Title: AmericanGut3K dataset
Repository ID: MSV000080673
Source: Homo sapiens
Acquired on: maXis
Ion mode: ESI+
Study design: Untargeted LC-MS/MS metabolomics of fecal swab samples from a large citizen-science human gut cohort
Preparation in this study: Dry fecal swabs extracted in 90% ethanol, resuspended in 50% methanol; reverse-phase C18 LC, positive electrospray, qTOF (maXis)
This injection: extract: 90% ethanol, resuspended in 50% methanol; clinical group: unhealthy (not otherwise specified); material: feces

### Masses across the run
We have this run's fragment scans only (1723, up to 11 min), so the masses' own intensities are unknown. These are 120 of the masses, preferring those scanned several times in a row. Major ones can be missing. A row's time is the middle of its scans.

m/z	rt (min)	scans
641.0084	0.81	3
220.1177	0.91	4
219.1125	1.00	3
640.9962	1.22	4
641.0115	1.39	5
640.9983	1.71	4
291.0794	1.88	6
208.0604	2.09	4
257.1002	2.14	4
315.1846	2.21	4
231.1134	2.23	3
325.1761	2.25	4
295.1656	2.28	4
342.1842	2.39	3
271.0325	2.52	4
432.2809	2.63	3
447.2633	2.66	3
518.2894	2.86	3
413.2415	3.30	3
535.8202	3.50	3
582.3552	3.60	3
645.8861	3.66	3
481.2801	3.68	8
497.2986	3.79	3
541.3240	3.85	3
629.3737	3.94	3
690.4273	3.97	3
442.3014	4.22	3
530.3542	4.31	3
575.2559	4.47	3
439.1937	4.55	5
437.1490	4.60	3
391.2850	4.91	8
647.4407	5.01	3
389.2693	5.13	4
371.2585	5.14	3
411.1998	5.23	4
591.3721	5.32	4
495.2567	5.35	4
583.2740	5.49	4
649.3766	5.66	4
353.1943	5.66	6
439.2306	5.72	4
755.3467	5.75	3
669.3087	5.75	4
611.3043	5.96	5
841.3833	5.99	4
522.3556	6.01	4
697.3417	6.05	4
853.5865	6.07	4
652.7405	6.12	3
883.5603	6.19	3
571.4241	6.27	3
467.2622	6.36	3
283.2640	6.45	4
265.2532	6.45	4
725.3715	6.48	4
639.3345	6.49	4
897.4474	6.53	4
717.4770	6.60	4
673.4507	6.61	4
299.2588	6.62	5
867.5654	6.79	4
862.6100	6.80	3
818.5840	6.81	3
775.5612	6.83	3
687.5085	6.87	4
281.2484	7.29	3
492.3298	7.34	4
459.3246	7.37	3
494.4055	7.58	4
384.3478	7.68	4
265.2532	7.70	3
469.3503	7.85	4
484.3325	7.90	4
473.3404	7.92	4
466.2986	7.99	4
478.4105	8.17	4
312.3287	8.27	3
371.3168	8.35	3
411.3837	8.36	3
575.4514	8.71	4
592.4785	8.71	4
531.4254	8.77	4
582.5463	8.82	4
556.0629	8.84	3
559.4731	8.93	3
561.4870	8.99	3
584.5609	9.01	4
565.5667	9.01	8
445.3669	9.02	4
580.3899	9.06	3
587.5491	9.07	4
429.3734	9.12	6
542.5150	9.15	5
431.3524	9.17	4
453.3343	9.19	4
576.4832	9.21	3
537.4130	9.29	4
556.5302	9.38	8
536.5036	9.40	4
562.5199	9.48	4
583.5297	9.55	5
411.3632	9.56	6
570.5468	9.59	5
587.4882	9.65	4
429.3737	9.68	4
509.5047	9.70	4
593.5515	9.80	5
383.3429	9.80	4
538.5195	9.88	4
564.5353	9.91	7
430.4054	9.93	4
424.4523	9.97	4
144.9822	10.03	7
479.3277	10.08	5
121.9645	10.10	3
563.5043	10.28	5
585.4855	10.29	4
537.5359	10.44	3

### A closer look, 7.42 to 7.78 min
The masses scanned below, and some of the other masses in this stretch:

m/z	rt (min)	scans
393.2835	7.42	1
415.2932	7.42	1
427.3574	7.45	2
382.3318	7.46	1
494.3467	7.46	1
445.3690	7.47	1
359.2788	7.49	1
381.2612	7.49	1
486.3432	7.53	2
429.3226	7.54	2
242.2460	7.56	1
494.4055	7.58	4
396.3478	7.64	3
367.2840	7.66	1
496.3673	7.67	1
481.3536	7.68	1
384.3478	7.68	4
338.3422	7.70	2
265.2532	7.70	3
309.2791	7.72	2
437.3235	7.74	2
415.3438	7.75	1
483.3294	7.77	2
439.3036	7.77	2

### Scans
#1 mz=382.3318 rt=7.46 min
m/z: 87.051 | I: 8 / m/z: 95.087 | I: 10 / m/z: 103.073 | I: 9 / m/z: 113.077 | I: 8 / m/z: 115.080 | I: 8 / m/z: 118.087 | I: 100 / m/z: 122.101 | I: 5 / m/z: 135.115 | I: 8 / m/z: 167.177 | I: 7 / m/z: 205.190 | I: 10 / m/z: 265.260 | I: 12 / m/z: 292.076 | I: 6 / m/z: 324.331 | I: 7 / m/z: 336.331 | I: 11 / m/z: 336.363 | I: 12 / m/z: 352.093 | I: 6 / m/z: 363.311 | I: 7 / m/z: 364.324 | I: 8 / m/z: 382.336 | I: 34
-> Tentatively the lipid FA 18:1 amide of valine (C23H43NO3, [M+H]+). (p = 0.50).
Peak assignments: 382.336: precursor; 118.087: C5H12NO2+

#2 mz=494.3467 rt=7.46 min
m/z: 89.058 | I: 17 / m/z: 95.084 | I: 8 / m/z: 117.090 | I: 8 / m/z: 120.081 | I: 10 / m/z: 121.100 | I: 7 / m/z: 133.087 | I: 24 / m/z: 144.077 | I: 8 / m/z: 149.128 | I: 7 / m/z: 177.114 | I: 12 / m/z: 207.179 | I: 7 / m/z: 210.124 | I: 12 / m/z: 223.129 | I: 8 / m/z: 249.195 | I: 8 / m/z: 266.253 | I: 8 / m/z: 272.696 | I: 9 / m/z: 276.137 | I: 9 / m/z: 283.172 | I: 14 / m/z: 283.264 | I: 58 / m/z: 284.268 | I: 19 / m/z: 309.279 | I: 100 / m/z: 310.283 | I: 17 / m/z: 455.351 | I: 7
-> Best ion formula, uncertain: C28H48NO6+. This scan alone may not settle the call. (p = 0.80).
Peak assignments: 309.279: C20H37O2+; 283.264: C18H35O2+; 210.124: C12H18O3+•; 120.081: C8H10N+

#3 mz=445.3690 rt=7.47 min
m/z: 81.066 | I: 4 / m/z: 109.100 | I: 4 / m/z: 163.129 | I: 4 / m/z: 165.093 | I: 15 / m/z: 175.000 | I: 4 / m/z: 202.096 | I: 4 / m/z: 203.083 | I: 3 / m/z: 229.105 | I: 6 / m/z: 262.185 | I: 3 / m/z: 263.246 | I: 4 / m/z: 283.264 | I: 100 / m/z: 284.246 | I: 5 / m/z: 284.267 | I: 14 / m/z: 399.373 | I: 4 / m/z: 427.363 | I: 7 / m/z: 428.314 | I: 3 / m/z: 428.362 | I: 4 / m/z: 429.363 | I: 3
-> Ion formula C29H49O3+; adduct and structure open. This scan alone may not settle the call. (p = 0.92).
Peak assignments: 283.264: C18H35O2+

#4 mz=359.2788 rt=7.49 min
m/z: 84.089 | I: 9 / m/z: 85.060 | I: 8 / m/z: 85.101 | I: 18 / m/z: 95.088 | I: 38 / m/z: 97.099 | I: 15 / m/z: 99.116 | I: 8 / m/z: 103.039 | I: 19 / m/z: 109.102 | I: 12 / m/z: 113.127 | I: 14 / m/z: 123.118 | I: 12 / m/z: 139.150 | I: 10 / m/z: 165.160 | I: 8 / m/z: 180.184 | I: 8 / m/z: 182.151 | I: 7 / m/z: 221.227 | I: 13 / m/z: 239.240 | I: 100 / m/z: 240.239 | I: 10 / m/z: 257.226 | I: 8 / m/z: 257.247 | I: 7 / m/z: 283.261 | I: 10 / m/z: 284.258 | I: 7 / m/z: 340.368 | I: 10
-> Best ion formula, uncertain: C20H39O5+. This scan alone may not settle the call. Much of the strong signal is not assigned to this ion.

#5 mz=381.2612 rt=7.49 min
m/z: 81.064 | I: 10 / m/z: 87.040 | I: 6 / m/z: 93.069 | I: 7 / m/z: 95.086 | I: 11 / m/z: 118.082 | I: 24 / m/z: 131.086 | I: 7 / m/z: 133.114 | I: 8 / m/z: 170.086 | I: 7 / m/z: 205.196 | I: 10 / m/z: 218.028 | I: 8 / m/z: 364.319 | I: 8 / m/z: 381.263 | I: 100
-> Best ion formula, uncertain: C20H38NaO5+. This ion alone may not settle the call.

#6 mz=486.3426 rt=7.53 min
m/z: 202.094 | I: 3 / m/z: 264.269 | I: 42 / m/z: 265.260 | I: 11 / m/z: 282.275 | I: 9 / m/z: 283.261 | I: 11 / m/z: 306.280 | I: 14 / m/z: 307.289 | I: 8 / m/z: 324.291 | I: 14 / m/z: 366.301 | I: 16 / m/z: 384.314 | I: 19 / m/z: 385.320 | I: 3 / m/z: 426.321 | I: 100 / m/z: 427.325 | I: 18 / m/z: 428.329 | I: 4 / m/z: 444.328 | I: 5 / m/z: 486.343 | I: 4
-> Tentatively [(2S,3S,4R)-2-acetamido-3,4-diacetyloxyoctadecyl] acetate, CCCCCCCCCCCCCCC(OC(C)=O)C(OC(C)=O)C(COC(C)=O)NC(C)=O or a related isomer (C26H47NO7, [M+H]+). (p = 0.57).
Peak assignments: 486.343: precursor; 426.321: C24H44NO5+ loss of C2H4O2; 384.314: C22H42NO4+; 366.301: C22H40NO3+; 324.291: C20H38NO2+; 306.280: C20H36NO+; 264.269: C18H34N+

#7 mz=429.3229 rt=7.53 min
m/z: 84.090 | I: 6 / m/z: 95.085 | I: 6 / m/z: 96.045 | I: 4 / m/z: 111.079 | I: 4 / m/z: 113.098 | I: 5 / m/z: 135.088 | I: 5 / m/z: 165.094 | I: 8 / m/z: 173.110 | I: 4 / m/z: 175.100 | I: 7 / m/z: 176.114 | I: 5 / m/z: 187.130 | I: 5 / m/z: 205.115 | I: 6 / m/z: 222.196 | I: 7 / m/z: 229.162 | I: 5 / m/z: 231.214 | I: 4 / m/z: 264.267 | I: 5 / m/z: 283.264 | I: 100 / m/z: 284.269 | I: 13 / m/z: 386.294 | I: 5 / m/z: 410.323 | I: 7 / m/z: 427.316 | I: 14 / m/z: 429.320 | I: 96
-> Best ion formula, uncertain: C24H45O6+. This scan alone may not settle the call. (p = 0.80).
Peak assignments: 283.264: C18H35O2+; 111.079: C7H11O+; 95.085: C7H11+

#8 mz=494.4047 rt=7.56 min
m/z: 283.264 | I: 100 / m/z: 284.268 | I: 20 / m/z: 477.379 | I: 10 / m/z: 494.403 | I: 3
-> Ion formula C26H56NO7+; adduct and structure open. Much of the strong signal is not assigned to this ion.

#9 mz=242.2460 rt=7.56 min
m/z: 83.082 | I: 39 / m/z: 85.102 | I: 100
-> Best ion formula, uncertain: C15H32NO+. This scan alone may not settle the call. (p = 0.89).
Peak assignments: 85.102: C6H13+

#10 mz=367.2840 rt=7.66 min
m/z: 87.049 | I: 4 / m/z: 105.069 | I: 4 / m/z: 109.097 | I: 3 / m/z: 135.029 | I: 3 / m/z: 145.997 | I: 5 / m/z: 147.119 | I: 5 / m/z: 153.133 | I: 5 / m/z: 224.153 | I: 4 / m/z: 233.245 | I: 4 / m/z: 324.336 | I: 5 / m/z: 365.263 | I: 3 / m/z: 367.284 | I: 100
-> Best ion formula, uncertain: C22H39O4+. This scan alone may not settle the call.

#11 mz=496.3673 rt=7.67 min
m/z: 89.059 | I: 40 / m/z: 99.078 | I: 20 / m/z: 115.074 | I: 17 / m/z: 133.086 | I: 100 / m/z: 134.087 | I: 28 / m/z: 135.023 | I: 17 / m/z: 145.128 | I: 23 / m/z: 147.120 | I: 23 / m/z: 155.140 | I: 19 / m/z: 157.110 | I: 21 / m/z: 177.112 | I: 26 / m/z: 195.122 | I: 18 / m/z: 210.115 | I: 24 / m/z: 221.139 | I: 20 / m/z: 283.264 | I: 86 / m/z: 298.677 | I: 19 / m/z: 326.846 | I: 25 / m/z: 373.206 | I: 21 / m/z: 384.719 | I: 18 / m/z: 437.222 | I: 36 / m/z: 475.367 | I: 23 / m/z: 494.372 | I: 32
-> Low-mass fragments fit 89.059 C4H9O2+. Formula: undetermined. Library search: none.

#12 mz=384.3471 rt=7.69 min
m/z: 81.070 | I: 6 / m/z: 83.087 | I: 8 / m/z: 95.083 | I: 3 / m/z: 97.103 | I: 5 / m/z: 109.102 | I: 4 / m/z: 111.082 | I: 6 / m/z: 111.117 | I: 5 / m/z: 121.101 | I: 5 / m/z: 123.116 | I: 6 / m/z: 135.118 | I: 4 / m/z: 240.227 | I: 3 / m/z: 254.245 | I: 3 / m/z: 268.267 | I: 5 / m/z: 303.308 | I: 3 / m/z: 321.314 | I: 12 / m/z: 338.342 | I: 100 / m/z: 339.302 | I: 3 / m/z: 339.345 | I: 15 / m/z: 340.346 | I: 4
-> Ion formula C23H46NO3+; adduct and structure open. This scan alone may not settle the call. (p = 0.97).
Peak assignments: 338.342: C22H44NO+ loss of CH2O2; 321.314: C22H41O+ loss of CH5NO2; 123.116: C9H15+; 121.101: C9H13+; 111.117: C8H15+; 109.102: C8H13+; 81.070: C6H9+

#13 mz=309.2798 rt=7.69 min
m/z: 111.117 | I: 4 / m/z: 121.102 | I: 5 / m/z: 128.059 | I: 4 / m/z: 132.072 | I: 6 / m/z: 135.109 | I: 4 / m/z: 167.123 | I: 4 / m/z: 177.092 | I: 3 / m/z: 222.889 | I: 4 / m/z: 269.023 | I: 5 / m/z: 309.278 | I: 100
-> Ion formula C20H37O2+; adduct and structure open. This scan alone may not settle the call.

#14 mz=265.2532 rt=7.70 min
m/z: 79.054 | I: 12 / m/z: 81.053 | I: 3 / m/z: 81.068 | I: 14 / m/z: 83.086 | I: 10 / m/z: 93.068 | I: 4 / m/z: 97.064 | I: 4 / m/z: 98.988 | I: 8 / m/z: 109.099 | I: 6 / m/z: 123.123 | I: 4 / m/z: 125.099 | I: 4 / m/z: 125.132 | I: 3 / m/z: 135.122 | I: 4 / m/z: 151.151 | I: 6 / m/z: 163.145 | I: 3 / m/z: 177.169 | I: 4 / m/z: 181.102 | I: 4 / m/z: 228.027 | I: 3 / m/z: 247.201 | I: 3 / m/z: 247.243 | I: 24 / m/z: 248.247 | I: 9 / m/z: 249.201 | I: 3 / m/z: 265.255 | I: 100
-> Precursor loses H2O to 247.243. Low-mass fragments fit 125.132 C9H17+, 83.086 C6H11+, 79.054 C6H7+. Formula: undetermined. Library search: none.

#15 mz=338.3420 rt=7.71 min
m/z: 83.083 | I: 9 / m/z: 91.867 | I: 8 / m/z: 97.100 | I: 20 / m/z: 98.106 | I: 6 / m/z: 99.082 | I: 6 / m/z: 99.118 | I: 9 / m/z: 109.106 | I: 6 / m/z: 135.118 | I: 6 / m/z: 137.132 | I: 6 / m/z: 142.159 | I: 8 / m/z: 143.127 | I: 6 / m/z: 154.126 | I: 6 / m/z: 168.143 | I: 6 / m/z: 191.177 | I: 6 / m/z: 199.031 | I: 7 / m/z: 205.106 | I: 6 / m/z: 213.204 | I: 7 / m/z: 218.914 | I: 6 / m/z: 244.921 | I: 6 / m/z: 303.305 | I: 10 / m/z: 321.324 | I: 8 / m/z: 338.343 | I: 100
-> Best ion formula, uncertain: C22H44NO+.

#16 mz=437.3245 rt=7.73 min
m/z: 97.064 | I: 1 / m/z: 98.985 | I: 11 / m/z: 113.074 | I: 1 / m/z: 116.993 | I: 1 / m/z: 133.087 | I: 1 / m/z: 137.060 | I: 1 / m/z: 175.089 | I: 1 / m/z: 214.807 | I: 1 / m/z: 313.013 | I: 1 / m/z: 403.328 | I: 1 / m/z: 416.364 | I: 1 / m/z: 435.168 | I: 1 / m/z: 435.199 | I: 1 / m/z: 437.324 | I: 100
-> Best ion formula, uncertain: C24H46NaO5+. This ion alone may not settle the call. (p = 0.64).
Peak assignments: 437.324: precursor; 137.060: C8H9O2+; 97.064: C6H9O+

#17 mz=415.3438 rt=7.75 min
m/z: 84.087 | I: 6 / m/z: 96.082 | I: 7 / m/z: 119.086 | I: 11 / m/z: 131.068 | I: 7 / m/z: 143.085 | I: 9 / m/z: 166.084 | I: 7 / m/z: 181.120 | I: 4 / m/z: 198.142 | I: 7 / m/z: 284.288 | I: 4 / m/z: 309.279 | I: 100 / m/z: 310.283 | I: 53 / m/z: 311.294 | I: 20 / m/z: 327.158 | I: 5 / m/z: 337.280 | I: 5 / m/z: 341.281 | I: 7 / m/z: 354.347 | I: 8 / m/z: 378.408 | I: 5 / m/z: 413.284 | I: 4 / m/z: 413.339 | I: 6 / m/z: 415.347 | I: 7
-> Tentatively 2-[2-(2-hydroxyethoxy)ethoxy]ethyl (Z)-octadec-9-enoate, CCCCCCCCC=CCCCCCCCC(=O)OCCOCCOCCO or a related isomer (C24H46O5, [M+H]+). (p = 0.54). Class: Fatty Acyls. This scan alone may not settle the call.
Peak assignments: 311.294: C20H39O2+; 309.279: C20H37O2+; 143.085: C11H11+; 119.086: C9H11+

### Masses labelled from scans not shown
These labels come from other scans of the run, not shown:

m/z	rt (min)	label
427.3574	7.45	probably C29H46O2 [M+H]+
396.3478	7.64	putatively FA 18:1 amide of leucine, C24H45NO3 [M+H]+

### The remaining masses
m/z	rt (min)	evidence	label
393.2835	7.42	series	probably a PEG-type polymer or detergent, in a series 44.026 Da apart in neutral mass
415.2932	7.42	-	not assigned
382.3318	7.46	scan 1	tentatively FA 18:1 amide of valine, C23H43NO3 [M+H]+
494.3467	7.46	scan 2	tentatively C28H48NO6+
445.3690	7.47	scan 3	probably C29H49O3+
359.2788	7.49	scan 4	tentatively C20H39O5+ (the spectrum may be mixed)
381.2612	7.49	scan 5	tentatively C20H38NaO5+
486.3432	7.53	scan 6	tentatively [(2S,3S,4R)-2-acetamido-3,4-diacetyloxyoctadecyl] acetate or an isomer, C26H47NO7 [M+H]+
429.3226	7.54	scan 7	tentatively C24H45O6+
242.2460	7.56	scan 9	tentatively C15H32NO+
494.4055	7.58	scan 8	probably C26H56NO7+ (the spectrum may be mixed)
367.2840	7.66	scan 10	tentatively C22H39O4+
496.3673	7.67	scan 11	not assigned
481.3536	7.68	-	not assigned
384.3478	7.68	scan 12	probably C23H46NO3+
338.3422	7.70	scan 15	tentatively C22H44NO+
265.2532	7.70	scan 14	not assigned
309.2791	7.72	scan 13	probably C20H37O2+
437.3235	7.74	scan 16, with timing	probably [M+Na]+ of the molecule that gives 415.3438 (C24H46O5), usually a lab contaminant
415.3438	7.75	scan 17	tentatively 2-[2-(2-hydroxyethoxy)ethoxy]ethyl (Z)-octadec-9-enoate or an isomer, C24H46O5 [M+H]+, usually a lab contaminant
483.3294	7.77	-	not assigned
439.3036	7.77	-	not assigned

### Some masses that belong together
- At 7.75 min, 2 masses probably come from one molecule, tentatively 2-[2-(2-hydroxyethoxy)ethoxy]ethyl (Z)-octadec-9-enoate or an isomer (C24H46O5), usually a lab contaminant: 415.3438 [M+H]+ and 437.3235 [M+Na]+.